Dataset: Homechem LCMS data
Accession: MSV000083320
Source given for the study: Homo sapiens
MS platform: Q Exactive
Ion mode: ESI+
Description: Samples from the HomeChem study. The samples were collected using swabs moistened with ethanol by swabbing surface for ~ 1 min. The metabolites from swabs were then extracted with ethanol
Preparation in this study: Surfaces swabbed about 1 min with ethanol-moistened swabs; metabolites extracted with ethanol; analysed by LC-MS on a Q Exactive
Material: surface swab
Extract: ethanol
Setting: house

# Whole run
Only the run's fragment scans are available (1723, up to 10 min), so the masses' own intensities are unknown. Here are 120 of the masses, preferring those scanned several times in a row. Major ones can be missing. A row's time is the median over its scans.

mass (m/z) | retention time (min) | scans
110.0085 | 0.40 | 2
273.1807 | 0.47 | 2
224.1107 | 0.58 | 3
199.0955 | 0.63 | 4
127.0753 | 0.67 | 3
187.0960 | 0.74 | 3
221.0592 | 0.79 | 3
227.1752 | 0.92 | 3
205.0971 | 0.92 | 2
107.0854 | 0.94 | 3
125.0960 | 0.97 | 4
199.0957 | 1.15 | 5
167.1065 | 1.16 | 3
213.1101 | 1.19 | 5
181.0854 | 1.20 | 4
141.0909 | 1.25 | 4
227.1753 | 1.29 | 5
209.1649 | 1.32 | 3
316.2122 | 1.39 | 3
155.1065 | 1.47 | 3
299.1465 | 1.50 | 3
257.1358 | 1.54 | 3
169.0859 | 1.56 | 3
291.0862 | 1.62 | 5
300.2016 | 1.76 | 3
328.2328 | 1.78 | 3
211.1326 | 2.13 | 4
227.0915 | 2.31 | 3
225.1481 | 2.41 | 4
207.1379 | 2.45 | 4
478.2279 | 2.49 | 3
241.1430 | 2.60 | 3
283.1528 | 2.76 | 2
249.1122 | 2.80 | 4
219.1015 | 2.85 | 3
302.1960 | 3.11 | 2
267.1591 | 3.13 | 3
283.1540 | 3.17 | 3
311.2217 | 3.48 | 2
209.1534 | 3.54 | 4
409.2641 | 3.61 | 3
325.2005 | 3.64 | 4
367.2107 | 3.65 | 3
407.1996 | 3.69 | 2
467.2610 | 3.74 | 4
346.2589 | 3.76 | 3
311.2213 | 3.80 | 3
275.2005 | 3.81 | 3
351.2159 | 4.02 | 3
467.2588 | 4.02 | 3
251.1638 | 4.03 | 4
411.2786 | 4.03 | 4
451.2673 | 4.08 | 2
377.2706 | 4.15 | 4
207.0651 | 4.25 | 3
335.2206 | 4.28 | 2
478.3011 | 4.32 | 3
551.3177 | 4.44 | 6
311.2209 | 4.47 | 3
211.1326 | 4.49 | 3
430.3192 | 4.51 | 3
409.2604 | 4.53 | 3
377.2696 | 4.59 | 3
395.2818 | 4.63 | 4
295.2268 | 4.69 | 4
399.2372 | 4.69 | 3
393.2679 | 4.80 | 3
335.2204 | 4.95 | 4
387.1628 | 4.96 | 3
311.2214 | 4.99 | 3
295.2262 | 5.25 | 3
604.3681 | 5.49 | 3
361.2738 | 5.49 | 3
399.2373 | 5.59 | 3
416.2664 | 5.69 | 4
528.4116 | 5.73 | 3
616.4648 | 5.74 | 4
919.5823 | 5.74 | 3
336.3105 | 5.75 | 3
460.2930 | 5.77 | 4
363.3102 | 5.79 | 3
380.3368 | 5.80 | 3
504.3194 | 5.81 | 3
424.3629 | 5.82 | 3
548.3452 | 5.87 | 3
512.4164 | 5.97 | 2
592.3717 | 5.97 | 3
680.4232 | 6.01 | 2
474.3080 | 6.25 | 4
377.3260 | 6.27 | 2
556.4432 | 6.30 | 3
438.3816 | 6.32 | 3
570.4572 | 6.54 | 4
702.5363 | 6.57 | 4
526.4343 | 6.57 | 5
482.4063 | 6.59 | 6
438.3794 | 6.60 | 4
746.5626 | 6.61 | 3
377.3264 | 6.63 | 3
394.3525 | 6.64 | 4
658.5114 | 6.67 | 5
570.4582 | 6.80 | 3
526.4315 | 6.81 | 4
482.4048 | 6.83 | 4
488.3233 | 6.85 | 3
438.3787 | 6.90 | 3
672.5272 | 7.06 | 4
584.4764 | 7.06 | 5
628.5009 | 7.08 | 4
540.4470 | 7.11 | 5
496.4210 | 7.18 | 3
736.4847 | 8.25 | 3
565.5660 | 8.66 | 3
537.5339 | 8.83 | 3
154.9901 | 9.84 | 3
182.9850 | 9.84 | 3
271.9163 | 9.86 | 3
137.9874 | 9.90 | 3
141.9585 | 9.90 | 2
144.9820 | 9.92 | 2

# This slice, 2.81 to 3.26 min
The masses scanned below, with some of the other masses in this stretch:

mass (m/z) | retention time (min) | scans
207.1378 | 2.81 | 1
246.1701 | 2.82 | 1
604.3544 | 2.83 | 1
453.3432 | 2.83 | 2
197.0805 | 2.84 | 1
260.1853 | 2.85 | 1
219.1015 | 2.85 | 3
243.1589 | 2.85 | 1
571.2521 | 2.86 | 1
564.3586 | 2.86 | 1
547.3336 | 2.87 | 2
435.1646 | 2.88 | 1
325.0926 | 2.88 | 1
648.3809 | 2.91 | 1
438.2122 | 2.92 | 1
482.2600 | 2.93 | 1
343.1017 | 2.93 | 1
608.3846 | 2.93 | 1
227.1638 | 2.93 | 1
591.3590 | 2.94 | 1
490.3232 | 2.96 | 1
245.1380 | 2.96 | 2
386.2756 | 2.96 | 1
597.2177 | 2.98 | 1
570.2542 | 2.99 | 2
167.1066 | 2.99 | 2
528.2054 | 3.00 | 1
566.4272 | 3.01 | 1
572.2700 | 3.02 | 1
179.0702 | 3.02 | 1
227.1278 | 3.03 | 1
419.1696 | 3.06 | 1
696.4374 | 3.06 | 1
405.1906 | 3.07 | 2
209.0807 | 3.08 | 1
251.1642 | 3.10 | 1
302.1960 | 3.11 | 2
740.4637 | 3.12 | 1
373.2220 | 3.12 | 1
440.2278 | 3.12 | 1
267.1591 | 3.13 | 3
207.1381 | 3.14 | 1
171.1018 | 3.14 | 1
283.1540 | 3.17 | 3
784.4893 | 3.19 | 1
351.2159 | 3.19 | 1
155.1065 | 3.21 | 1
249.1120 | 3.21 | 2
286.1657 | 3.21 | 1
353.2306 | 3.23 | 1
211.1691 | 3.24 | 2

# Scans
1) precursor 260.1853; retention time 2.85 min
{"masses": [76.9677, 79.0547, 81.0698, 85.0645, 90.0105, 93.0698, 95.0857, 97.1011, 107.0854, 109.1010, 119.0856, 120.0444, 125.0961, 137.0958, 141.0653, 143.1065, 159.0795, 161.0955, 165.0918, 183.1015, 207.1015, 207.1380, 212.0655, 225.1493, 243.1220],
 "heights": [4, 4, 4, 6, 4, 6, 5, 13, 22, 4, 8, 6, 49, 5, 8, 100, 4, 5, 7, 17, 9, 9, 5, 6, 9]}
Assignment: Ion C13H26NO4+, likely [M+NH4]+ of C13H22O4; structure open.
Peaks: 79.0547 = C6H7+ | 81.0698 = C6H9+ | 85.0645 = C5H9O+ | 93.0698 = C7H9+ | 95.0857 = C7H11+ | 97.1011 = C7H13+ | 107.0854 = C8H11+ | 109.1010 = C8H13+ | 119.0856 = C9H11+ | 125.0961 = C8H13O+ | 137.0958 = C9H13O+ | 143.1065 = C8H15O2+ | 161.0955 = C11H13O+ | 165.0918 = C10H13O2+ | 183.1015 = C10H15O3+ | 207.1380 = C13H19O2+ (loss of 2 H2O + NH3) | 225.1493 = C13H21O3+ (loss of H2O + NH3)

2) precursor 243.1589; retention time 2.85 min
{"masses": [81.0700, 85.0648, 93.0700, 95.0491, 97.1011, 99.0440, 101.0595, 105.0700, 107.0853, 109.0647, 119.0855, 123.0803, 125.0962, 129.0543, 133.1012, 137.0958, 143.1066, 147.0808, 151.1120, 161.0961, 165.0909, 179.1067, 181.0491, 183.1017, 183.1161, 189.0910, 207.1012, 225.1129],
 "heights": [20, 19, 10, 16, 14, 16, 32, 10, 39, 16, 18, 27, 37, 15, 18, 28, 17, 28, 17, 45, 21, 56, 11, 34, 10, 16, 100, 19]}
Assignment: Comes out with scan 1, and the two masses fit one molecule, C13H22O4, as [M+NH4]+ there and [M+H]+ here. The ion is then C13H23O4+.
Peaks: 81.0700 = C6H9+ | 85.0648 = C5H9O+ | 93.0700 = C7H9+ | 95.0491 = C6H7O+ | 97.1011 = C7H13+ | 99.0440 = C5H7O2+ | 101.0595 = C5H9O2+ | 105.0700 = C8H9+ | 107.0853 = C8H11+ | 109.0647 = C7H9O+ | 119.0855 = C9H11+ | 123.0803 = C8H11O+ | 125.0962 = C8H13O+ | 129.0543 = C6H9O3+ | 133.1012 = C10H13+ | 137.0958 = C9H13O+ | 143.1066 = C8H15O2+ | 147.0808 = C10H11O+ | 151.1120 = C10H15O+ (loss of C3H8O3) | 161.0961 = C11H13O+ | 165.0909 = C10H13O2+ | 179.1067 = C11H15O2+ | 183.1017 = C10H15O3+ (loss of C3H8O)

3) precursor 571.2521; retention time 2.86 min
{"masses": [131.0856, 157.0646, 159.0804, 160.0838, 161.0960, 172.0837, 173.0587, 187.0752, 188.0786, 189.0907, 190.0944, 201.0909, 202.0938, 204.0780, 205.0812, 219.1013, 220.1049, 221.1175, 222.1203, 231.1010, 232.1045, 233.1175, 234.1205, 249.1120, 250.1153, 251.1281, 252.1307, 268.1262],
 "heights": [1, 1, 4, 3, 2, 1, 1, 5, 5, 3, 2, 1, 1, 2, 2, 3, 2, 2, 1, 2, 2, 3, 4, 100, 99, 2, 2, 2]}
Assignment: Formula: undetermined. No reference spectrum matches. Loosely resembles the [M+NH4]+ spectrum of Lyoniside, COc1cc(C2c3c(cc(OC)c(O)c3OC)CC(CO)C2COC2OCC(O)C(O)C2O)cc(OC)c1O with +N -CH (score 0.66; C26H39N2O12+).

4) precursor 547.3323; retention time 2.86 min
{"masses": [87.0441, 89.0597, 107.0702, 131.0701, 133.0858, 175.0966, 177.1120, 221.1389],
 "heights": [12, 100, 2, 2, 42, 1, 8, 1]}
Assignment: [M+H]+ of C24H50O13, probably dodecaethylene glycol, OCCOCCOCCOCCOCCOCCOCCOCCOCCOCCOCCOCCO.
Possible structures for C24H50O13 [M+H]+ (probability): dodecaethylene glycol, OCCOCCOCCOCCOCCOCCOCCOCCOCCOCCOCCOCCO, p=0.84 | other, p=0.16
Peaks: 87.0441 = C4H7O2+ | 89.0597 = C4H9O2+ (*CCOCCO) | 133.0858 = C6H13O3+ (*CCOCCOCCO) | 177.1120 = C8H17O4+ (*CCOCCOCCOCCO)

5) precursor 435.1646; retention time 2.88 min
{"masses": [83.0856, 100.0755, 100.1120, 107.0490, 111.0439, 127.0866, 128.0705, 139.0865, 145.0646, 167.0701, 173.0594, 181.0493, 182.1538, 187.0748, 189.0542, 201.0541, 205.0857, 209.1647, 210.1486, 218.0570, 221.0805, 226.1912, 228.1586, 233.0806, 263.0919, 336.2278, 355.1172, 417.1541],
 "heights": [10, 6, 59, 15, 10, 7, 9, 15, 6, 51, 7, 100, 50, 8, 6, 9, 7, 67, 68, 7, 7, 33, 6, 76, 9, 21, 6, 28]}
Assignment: Ion C22H27O9+, likely [M+H]+ of C22H26O9; structure open.

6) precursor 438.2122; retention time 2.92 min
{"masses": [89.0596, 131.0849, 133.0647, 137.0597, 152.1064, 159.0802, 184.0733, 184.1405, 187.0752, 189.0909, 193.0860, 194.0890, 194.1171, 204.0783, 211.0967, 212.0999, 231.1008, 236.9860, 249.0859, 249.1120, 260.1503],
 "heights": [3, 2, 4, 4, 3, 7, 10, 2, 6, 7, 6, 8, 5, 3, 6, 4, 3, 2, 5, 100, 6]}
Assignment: Tentatively Lyoniresinol, COc1cc(C2c3c(cc(OC)c(O)c3OC)CC(CO)C2CO)cc(OC)c1O (C22H28O8, [M+NH4]+).
Possible structures for C22H28O8 [M+NH4]+ (probability): Lyoniresinol, COc1cc(C2c3c(cc(OC)c(O)c3OC)CC(CO)C2CO)cc(OC)c1O, p=0.51 | COc1cc(C2c3c(cc(OC)c(OC)c3O)CC(CO)C2CO)cc(OC)c1O, p=0.03 | other, p=0.46
Peaks: 133.0647 = C9H9O+ | 159.0802 = C11H11O+ | 187.0752 = C12H11O2+ | 189.0909 = C12H13O2+ | 193.0860 = C11H13O3+ | 194.1171 = C11H16NO2+ | 211.0967 = C11H15O4+ | 249.1120 = C14H17O4+

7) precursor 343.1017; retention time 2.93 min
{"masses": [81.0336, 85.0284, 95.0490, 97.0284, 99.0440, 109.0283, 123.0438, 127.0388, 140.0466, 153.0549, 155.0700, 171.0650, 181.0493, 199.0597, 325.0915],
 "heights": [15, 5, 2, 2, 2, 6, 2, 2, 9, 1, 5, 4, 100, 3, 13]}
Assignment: [M+H-H2O]+ of C15H20O10; a weak lead is COc1cc(C(=O)OCC2OC(O)C(O)C(O)C2O)cc(OC)c1O or something close to it.
Peaks: 81.0336 = C5H5O+ | 85.0284 = C4H5O2+ | 109.0283 = C6H5O2+ | 155.0700 = C8H11O3+ | 181.0493 = C9H9O4+ | 325.0915 = C15H17O8+ (loss of H2O)

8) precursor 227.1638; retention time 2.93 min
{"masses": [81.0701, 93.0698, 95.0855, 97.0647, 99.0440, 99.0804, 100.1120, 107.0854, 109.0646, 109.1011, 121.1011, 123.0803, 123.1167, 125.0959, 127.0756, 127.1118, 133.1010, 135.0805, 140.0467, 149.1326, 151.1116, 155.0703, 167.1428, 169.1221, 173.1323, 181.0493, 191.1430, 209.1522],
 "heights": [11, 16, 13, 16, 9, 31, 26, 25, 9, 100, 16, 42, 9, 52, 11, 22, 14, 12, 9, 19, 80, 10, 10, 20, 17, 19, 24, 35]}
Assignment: Ion C13H23O3+, likely [M+H]+ of C13H22O3; structure open.
Possible structures for C13H22O3 [M+H]+ (probability): 6,6-dimethyl-2,5,10-undecanetrione, CC(=O)CCCC(C)(C)C(=O)CCC(C)=O, p=0.19 | other, p=0.81
Peaks: 81.0701 = C6H9+ | 93.0698 = C7H9+ | 95.0855 = C7H11+ | 97.0647 = C6H9O+ | 99.0440 = C5H7O2+ | 99.0804 = C6H11O+ | 107.0854 = C8H11+ | 109.0646 = C7H9O+ | 109.1011 = C8H13+ | 121.1011 = C9H13+ | 123.0803 = C8H11O+ | 123.1167 = C9H15+ | 125.0959 = C8H13O+ | 127.0756 = C7H11O2+ | 127.1118 = C8H15O+ | 133.1010 = C10H13+ | 149.1326 = C11H17+ (loss of C2H6O3) | 151.1116 = C10H15O+ (loss of C3H8O2) | 155.0703 = C8H11O3+ (loss of C5H12) | 167.1428 = C11H19O+ (loss of C2H4O2) | 169.1221 = C10H17O2+ (loss of C3H6O) | 173.1323 = C13H17+ (loss of 3 H2O) | 191.1430 = C13H19O+ (loss of 2 H2O)

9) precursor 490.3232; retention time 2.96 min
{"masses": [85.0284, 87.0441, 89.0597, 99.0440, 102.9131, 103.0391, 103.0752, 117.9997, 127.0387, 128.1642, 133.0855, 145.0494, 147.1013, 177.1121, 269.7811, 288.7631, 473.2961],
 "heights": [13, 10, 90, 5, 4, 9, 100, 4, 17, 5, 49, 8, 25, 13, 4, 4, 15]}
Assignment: [M+NH4]+ of C21H44O11, probably COCCOCCOCCOCCOCCOCCOCCOCCOCCOCCO. Class: Organooxygen compounds.
Possible structures for C21H44O11 [M+NH4]+ (probability): COCCOCCOCCOCCOCCOCCOCCOCCOCCOCCO, p=0.74 | other, p=0.26
Peaks: 85.0284 = C4H5O2+ | 87.0441 = C4H7O2+ | 89.0597 = C4H9O2+ | 99.0440 = C5H7O2+ | 103.0391 = C4H7O3+ | 103.0752 = C5H11O2+ (*CCOCCOC) | 127.0387 = C6H7O3+ | 133.0855 = C6H13O3+ | 145.0494 = C6H9O4+ | 147.1013 = C7H15O3+ (*CCOCCOCCOC) | 177.1121 = C8H17O4+ | 473.2961 = C21H45O11+ (loss of NH3)

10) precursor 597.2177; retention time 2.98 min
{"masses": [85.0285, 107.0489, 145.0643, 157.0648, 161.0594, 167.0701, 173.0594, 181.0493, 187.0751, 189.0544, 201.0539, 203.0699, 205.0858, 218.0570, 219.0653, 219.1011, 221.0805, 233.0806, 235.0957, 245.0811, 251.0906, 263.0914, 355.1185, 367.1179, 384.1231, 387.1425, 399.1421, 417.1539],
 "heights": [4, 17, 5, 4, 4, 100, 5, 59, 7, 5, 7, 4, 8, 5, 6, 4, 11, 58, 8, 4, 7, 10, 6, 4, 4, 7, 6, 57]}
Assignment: [M+H]+ of C28H36O14; a weak lead is COc1cc(C(=O)C2COC(c3cc(OC)c(OC4OC(CO)C(O)C(O)C4O)c(OC)c3)C2CO)cc(OC)c1O or something close to it.
Peaks: 107.0489 = C7H7O+ | 145.0643 = C10H9O+ | 157.0648 = C11H9O+ | 161.0594 = C10H9O2+ | 167.0701 = C9H11O3+ | 173.0594 = C11H9O2+ | 181.0493 = C9H9O4+ | 187.0751 = C12H11O2+ | 189.0544 = C11H9O3+ | 201.0539 = C12H9O3+ | 203.0699 = C12H11O3+ | 205.0858 = C12H13O3+ | 219.0653 = C12H11O4+ | 221.0805 = C12H13O4+ | 233.0806 = C13H13O4+ | 235.0957 = C13H15O4+ | 245.0811 = C14H13O4+ | 251.0906 = C13H15O5+ | 263.0914 = C14H15O5+ | 355.1185 = C20H19O6+ | 387.1425 = C21H23O7+ | 399.1421 = C22H23O7+ | 417.1539 = C22H25O8+

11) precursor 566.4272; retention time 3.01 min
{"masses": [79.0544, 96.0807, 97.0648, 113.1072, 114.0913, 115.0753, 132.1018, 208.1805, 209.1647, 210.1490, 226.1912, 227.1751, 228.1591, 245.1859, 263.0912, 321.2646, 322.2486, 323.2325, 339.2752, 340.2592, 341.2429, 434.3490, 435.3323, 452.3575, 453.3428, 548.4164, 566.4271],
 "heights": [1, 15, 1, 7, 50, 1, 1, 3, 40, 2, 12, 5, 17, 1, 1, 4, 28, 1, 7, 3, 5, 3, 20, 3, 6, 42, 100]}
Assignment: Tentatively O=C1CCCCCNC(=O)CCCCCNC(=O)CCCCCNC(=O)CCCCCNC(=O)CCCCCN1 (C30H55N5O5, [M+H]+).
Possible structures for C30H55N5O5 [M+H]+ (probability): O=C1CCCCCNC(=O)CCCCCNC(=O)CCCCCNC(=O)CCCCCNC(=O)CCCCCN1, p=0.58 | other, p=0.42
Peaks: 96.0807 = C6H10N+ | 113.1072 = C6H13N2+ | 114.0913 = C6H12NO+ | 208.1805 = C12H22N3+ | 209.1647 = C12H21N2O+ | 226.1912 = C12H24N3O+ | 227.1751 = C12H23N2O2+ | 228.1591 = C12H22NO3+ | 321.2646 = C18H33N4O+ | 322.2486 = C18H32N3O2+ | 339.2752 = C18H35N4O2+ | 340.2592 = C18H34N3O3+ | 341.2429 = C18H33N2O4+ | 434.3490 = C24H44N5O2+ | 435.3323 = C24H43N4O3+ | 452.3575 = C24H46N5O3+ | 453.3428 = C24H45N4O4+ | 548.4164 = C30H54N5O4+ (loss of H2O) | 566.4271 = C30H56N5O5+ precursor

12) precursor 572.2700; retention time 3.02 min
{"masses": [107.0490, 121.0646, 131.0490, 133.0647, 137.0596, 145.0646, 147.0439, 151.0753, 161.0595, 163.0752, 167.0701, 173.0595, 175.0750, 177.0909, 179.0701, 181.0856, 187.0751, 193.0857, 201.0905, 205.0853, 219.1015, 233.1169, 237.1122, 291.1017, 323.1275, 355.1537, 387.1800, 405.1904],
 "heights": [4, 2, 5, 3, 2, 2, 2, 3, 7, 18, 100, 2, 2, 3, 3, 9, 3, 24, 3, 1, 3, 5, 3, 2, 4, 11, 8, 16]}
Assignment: [M+NH4]+ of C27H38O12; a weak lead is Ssioriside, COc1cc(CC(CO)C(COC2OCC(O)C(O)C2O)Cc2cc(OC)c(O)c(OC)c2)cc(OC)c1O or something close to it.
Peaks: 107.0490 = C7H7O+ | 131.0490 = C9H7O+ | 161.0595 = C10H9O2+ | 163.0752 = C10H11O2+ | 167.0701 = C9H11O3+ | 181.0856 = C10H13O3+ | 193.0857 = C11H13O3+ | 233.1169 = C14H17O3+ | 405.1904 = C22H29O7+

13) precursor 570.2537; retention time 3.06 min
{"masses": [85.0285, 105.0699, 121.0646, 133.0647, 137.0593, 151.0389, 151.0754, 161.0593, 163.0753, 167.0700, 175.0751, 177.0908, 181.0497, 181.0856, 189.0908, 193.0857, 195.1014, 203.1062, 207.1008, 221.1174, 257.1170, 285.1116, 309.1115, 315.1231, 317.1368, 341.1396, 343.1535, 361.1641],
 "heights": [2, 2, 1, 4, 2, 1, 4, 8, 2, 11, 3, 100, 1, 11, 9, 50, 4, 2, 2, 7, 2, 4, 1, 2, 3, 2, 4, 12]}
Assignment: [M+NH4]+ of C27H36O12; a weak lead is COc1cc(C2Oc3c(OC)cc(CCCO)cc3C2COC2OC(CO)C(O)C(O)C2O)cc(OC)c1O or something close to it.
Possible structures for C27H36O12 [M+NH4]+ (probability): COc1cc(C2Oc3c(OC)cc(CCCO)cc3C2COC2OC(CO)C(O)C(O)C2O)cc(OC)c1O, p=0.25 | other, p=0.75
Peaks: 133.0647 = C9H9O+ | 151.0754 = C9H11O2+ | 161.0593 = C10H9O2+ | 167.0700 = C9H11O3+ | 177.0908 = C11H13O2+ | 181.0856 = C10H13O3+ | 189.0908 = C12H13O2+ | 193.0857 = C11H13O3+ | 195.1014 = C11H15O3+ | 221.1174 = C13H17O3+ | 285.1116 = C17H17O4+ | 361.1641 = C20H25O6+

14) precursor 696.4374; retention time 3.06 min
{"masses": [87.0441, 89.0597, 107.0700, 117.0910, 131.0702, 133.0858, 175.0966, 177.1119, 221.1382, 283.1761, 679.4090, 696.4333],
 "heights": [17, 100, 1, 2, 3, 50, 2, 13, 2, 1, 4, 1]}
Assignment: [M+NH4]+ of C30H62O16, probably HO-PEG15-OH, OCCOCCOCCOCCOCCOCCOCCOCCOCCOCCOCCOCCOCCOCCOCCO.
Possible structures for C30H62O16 [M+NH4]+ (probability): HO-PEG15-OH, OCCOCCOCCOCCOCCOCCOCCOCCOCCOCCOCCOCCOCCOCCOCCO, p=0.89 | other, p=0.11
Peaks: 87.0441 = C4H7O2+ | 89.0597 = C4H9O2+ (*CCOCCO) | 133.0858 = C6H13O3+ (*CCOCCOCCO) | 177.1119 = C8H17O4+ (*CCOCCOCCOCCO) | 679.4090 = C30H63O16+ (loss of NH3) | 696.4333 = C30H66NO16+ precursor

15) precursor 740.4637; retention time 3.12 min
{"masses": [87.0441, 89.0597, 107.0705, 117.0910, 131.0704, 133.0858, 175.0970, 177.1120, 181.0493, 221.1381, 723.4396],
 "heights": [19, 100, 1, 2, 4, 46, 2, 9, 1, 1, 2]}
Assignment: [M+NH4]+ of C32H66O17, probably HO-PEG16-OH, OCCOCCOCCOCCOCCOCCOCCOCCOCCOCCOCCOCCOCCOCCOCCOCCO. Class: Organooxygen compounds.
Possible structures for C32H66O17 [M+NH4]+ (probability): HO-PEG16-OH, OCCOCCOCCOCCOCCOCCOCCOCCOCCOCCOCCOCCOCCOCCOCCOCCO, p=0.84 | other, p=0.16
Peaks: 87.0441 = C4H7O2+ | 89.0597 = C4H9O2+ (*CCOCCO) | 133.0858 = C6H13O3+ (*CCOCCOCCO) | 177.1120 = C8H17O4+ (*CCOCCOCCOCCO)

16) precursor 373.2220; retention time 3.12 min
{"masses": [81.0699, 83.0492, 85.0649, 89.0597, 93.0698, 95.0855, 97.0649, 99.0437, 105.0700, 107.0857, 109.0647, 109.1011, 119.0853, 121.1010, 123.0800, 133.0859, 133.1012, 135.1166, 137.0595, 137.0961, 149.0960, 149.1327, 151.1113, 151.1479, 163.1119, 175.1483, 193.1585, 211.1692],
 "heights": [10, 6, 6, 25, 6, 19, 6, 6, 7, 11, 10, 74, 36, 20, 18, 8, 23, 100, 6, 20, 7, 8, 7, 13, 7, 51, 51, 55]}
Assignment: Ion C19H33O7+, likely [M+H]+ of C19H32O7; structure open.
Possible structures for C19H32O7 [M+H]+ (probability): CC1=CC(=O)CC(C)(C)C1CCC(C)OC1OC(CO)C(O)C(O)C1O, p=0.12 | other, p=0.88
Peaks: 81.0699 = C6H9+ | 83.0492 = C5H7O+ | 85.0649 = C5H9O+ | 89.0597 = C4H9O2+ | 93.0698 = C7H9+ | 95.0855 = C7H11+ | 97.0649 = C6H9O+ | 99.0437 = C5H7O2+ | 105.0700 = C8H9+ | 107.0857 = C8H11+ | 109.0647 = C7H9O+ | 109.1011 = C8H13+ | 119.0853 = C9H11+ | 121.1010 = C9H13+ | 123.0800 = C8H11O+ | 133.0859 = C6H13O3+ | 133.1012 = C10H13+ | 135.1166 = C10H15+ | 137.0595 = C8H9O2+ | 137.0961 = C9H13O+ | 149.0960 = C10H13O+ | 149.1327 = C11H17+ | 151.1113 = C10H15O+ | 151.1479 = C11H19+ | 163.1119 = C11H15O+ | 175.1483 = C13H19+ | 193.1585 = C13H21O+ | 211.1692 = C13H23O2+

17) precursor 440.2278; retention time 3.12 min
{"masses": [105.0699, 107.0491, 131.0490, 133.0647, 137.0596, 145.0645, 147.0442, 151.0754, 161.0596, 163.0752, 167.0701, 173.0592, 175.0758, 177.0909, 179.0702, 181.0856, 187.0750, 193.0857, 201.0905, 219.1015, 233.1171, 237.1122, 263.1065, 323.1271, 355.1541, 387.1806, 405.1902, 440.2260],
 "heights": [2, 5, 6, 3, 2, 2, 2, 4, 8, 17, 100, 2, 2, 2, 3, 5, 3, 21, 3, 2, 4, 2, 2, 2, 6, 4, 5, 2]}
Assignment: Tentatively 5,5'-Dimethoxysecoisolariciresinol, COc1cc(CC(CO)C(CO)Cc2cc(OC)c(O)c(OC)c2)cc(OC)c1O (C22H30O8, [M+NH4]+). Class: Dibenzylbutane lignans.
Possible structures for C22H30O8 [M+NH4]+ (probability): 5,5'-Dimethoxysecoisolariciresinol, COc1cc(CC(CO)C(CO)Cc2cc(OC)c(O)c(OC)c2)cc(OC)c1O, p=0.54 | other, p=0.46
Peaks: 107.0491 = C7H7O+ | 131.0490 = C9H7O+ | 161.0596 = C10H9O2+ | 163.0752 = C10H11O2+ | 167.0701 = C9H11O3+ | 181.0856 = C10H13O3+ | 193.0857 = C11H13O3+ | 355.1541 = C21H23O5+ | 405.1902 = C22H29O7+ (loss of H2O + NH3) | 440.2260 = C22H34NO8+ precursor

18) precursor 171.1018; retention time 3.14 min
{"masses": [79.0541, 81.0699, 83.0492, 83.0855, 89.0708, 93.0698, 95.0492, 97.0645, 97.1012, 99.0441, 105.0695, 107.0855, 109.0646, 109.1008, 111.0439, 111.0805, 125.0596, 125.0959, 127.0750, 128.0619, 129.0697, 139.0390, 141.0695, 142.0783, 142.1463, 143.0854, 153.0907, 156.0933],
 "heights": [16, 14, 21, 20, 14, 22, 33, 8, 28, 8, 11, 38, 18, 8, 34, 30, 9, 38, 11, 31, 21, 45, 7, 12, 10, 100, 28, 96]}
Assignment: Ion C9H15O3+, likely [M+H]+ of C9H14O3; structure open.
Peaks: 79.0541 = C6H7+ (loss of C3H8O3) | 81.0699 = C6H9+ (loss of C3H6O3) | 83.0492 = C5H7O+ (loss of C4H8O2) | 83.0855 = C6H11+ (loss of C3H4O3) | 93.0698 = C7H9+ (loss of C2H6O3) | 95.0492 = C6H7O+ (loss of C3H8O2) | 97.0645 = C6H9O+ (loss of C3H6O2) | 97.1012 = C7H13+ (loss of C2H2O3) | 99.0441 = C5H7O2+ (loss of C4H8O) | 105.0695 = C8H9+ | 107.0855 = C8H11+ (loss of CH2O2 + H2O) | 109.0646 = C7H9O+ (loss of C2H6O2) | 109.1008 = C8H13+ (loss of CH2O3) | 111.0439 = C6H7O2+ (loss of C3H8O) | 111.0805 = C7H11O+ (loss of C2H4O2) | 125.0596 = C7H9O2+ (loss of C2H6O) | 125.0959 = C8H13O+ (loss of CH2O2) | 127.0750 = C7H11O2+ (loss of C2H4O) | 153.0907 = C9H13O2+ (loss of H2O)

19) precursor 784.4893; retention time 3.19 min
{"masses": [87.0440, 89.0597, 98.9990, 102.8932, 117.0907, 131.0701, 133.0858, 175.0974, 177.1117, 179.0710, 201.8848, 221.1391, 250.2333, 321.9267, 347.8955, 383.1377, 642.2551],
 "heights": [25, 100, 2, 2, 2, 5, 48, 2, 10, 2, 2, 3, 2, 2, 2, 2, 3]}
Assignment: [M+NH4]+ of C34H70O18, probably HO-PEG17-OH, OCCOCCOCCOCCOCCOCCOCCOCCOCCOCCOCCOCCOCCOCCOCCOCCOCCO.
Possible structures for C34H70O18 [M+NH4]+ (probability): HO-PEG17-OH, OCCOCCOCCOCCOCCOCCOCCOCCOCCOCCOCCOCCOCCOCCOCCOCCOCCO, p=0.87 | other, p=0.13
Peaks: 87.0440 = C4H7O2+ | 89.0597 = C4H9O2+ (*CCOCCO) | 131.0701 = C6H11O3+ | 133.0858 = C6H13O3+ (*CCOCCOCCO) | 177.1117 = C8H17O4+ (*CCOCCOCCOCCO)

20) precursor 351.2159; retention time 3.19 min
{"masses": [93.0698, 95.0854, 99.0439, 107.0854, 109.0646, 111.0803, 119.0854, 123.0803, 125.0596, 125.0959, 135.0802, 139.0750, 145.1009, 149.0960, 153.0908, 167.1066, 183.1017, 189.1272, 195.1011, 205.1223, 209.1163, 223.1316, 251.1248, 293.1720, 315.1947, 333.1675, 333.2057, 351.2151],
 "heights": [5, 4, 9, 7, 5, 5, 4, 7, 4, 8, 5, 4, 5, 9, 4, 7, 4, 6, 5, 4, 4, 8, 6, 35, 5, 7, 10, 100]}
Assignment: Ion formula C20H31O5+; adduct and structure open.
Peaks: 93.0698 = C7H9+ | 95.0854 = C7H11+ | 99.0439 = C5H7O2+ | 107.0854 = C8H11+ | 109.0646 = C7H9O+ | 111.0803 = C7H11O+ | 119.0854 = C9H11+ | 123.0803 = C8H11O+ | 125.0596 = C7H9O2+ | 125.0959 = C8H13O+ | 135.0802 = C9H11O+ | 139.0750 = C8H11O2+ | 145.1009 = C11H13+ | 149.0960 = C10H13O+ | 153.0908 = C9H13O2+ | 167.1066 = C10H15O2+ | 183.1017 = C10H15O3+ | 189.1272 = C13H17O+ | 195.1011 = C11H15O3+ | 205.1223 = C13H17O2+ | 209.1163 = C12H17O3+ | 315.1947 = C20H27O3+ (loss of 2 H2O) | 333.2057 = C20H29O4+ (loss of H2O) | 351.2151 = C20H31O5+ precursor

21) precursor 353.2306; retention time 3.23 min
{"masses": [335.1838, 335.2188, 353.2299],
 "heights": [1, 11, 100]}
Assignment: Tentative composition C18H34NaO5+. A better scan would help confirm this.
Peaks: 335.2188 = C18H32NaO4+ (loss of H2O) | 353.2299 = C18H34NaO5+ precursor

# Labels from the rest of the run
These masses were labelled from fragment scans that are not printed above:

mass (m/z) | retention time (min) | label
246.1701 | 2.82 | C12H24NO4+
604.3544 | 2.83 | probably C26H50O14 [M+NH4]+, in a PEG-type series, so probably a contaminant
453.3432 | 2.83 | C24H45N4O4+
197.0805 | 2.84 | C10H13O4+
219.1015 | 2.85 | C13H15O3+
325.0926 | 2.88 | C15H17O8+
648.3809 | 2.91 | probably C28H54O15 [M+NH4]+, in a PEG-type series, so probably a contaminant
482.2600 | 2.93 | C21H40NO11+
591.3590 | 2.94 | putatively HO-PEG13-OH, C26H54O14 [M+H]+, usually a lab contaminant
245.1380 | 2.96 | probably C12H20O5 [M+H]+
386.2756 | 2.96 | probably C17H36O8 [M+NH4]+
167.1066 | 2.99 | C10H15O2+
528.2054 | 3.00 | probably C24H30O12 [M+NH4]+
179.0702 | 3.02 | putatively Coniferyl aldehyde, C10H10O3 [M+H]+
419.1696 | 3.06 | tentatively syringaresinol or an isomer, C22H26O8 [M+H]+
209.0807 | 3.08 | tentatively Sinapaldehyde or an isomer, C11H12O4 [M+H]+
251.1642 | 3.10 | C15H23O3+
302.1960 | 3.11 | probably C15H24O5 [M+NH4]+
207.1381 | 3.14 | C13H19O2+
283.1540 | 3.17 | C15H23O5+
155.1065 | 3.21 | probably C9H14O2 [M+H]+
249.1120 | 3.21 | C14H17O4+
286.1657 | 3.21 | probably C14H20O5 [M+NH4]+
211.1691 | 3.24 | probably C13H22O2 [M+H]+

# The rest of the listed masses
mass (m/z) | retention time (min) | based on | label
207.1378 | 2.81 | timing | probably [M+H-2H2O]+ of the molecule that gives 243.1589 (C13H22O4)
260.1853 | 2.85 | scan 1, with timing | probably [M+NH4]+ of the molecule that gives 243.1589 (C13H22O4)
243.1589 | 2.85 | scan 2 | probably C13H22O4 [M+H]+
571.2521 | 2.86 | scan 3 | unassigned
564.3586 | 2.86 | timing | probably [M+NH4]+ of the molecule that gives 547.3336 (likely dodecaethylene glycol), usually a lab contaminant
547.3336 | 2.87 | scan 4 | likely dodecaethylene glycol, C24H50O13 [M+H]+, usually a lab contaminant
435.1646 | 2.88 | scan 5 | probably C22H26O9 [M+H]+
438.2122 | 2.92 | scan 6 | tentatively Lyoniresinol, C22H28O8 [M+NH4]+
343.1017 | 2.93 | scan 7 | tentatively COc1cc(C(=O)OCC2OC(O)C(O)C(O)C2O)cc(OC)c1O or an isomer, C15H20O10 [M+H-H2O]+
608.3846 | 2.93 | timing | probably [M+NH4]+ of the molecule that gives 591.3590 (putatively HO-PEG13-OH), usually a lab contaminant
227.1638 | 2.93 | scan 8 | probably C13H22O3 [M+H]+
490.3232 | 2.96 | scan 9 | likely COCCOCCOCCOCCOCCOCCOCCOCCOCCOCCO, C21H44O11 [M+NH4]+, usually a lab contaminant
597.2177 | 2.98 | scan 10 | tentatively COc1cc(C(=O)C2COC(c3cc(OC)c(OC4OC(CO)C(O)C(O)C4O)c(OC)c3)C2CO)cc(OC)c1O or an isomer, C28H36O14 [M+H]+
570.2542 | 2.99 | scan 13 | tentatively COc1cc(C2Oc3c(OC)cc(CCCO)cc3C2COC2OC(CO)C(O)C(O)C2O)cc(OC)c1O or an isomer, C27H36O12 [M+NH4]+
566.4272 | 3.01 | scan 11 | tentatively O=C1CCCCCNC(=O)CCCCCNC(=O)CCCCCNC(=O)CCCCCNC(=O)CCCCCN1, C30H55N5O5 [M+H]+, usually a lab contaminant
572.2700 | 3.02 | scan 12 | tentatively Ssioriside or an isomer, C27H38O12 [M+NH4]+
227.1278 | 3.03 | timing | probably [M+H-H2O]+ of the molecule that gives 245.1380 (C12H20O5)
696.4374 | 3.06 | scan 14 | likely HO-PEG15-OH, C30H62O16 [M+NH4]+, usually a lab contaminant
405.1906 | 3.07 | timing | probably [M+H-H2O]+ of the molecule that gives 440.2278 (tentatively 5,5'-Dimethoxysecoisolariciresinol)
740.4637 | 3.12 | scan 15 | likely HO-PEG16-OH, C32H66O17 [M+NH4]+, usually a lab contaminant
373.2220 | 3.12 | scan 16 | probably C19H32O7 [M+H]+
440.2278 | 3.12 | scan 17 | tentatively 5,5'-Dimethoxysecoisolariciresinol, C22H30O8 [M+NH4]+
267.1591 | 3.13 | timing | probably [M+H-H2O]+ of the molecule that gives 302.1960 (C15H24O5)
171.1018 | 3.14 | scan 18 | probably C9H14O3 [M+H]+
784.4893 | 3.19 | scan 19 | likely HO-PEG17-OH, C34H70O18 [M+NH4]+, usually a lab contaminant
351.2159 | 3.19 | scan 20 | C20H31O5+
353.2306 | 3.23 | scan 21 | tentatively C18H34NaO5+

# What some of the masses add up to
- At 2.85 min, 3 masses probably come from one molecule, C13H22O4: 243.1589 [M+H]+, 260.1853 [M+NH4]+ and 207.1378 [M+H-2H2O]+.
- At 2.87 min, 2 masses probably come from one molecule, likely dodecaethylene glycol (C24H50O13), usually a lab contaminant: 547.3336 [M+H]+ and 564.3586 [M+NH4]+.
- At 2.94 min, 2 masses probably come from one molecule, putatively HO-PEG13-OH (C26H54O14), usually a lab contaminant: 591.3590 [M+H]+ and 608.3846 [M+NH4]+.
- At 2.96 min, 2 masses probably come from one molecule, C12H20O5: 245.1380 [M+H]+ and 227.1278 [M+H-H2O]+.
- At 3.11 min, 2 masses probably come from one molecule, C15H24O5: 302.1960 [M+NH4]+ and 267.1591 [M+H-H2O]+.
- At 3.12 min, 2 masses probably come from one molecule, tentatively 5,5'-Dimethoxysecoisolariciresinol (C22H30O8): 440.2278 [M+NH4]+ and 405.1906 [M+H-H2O]+.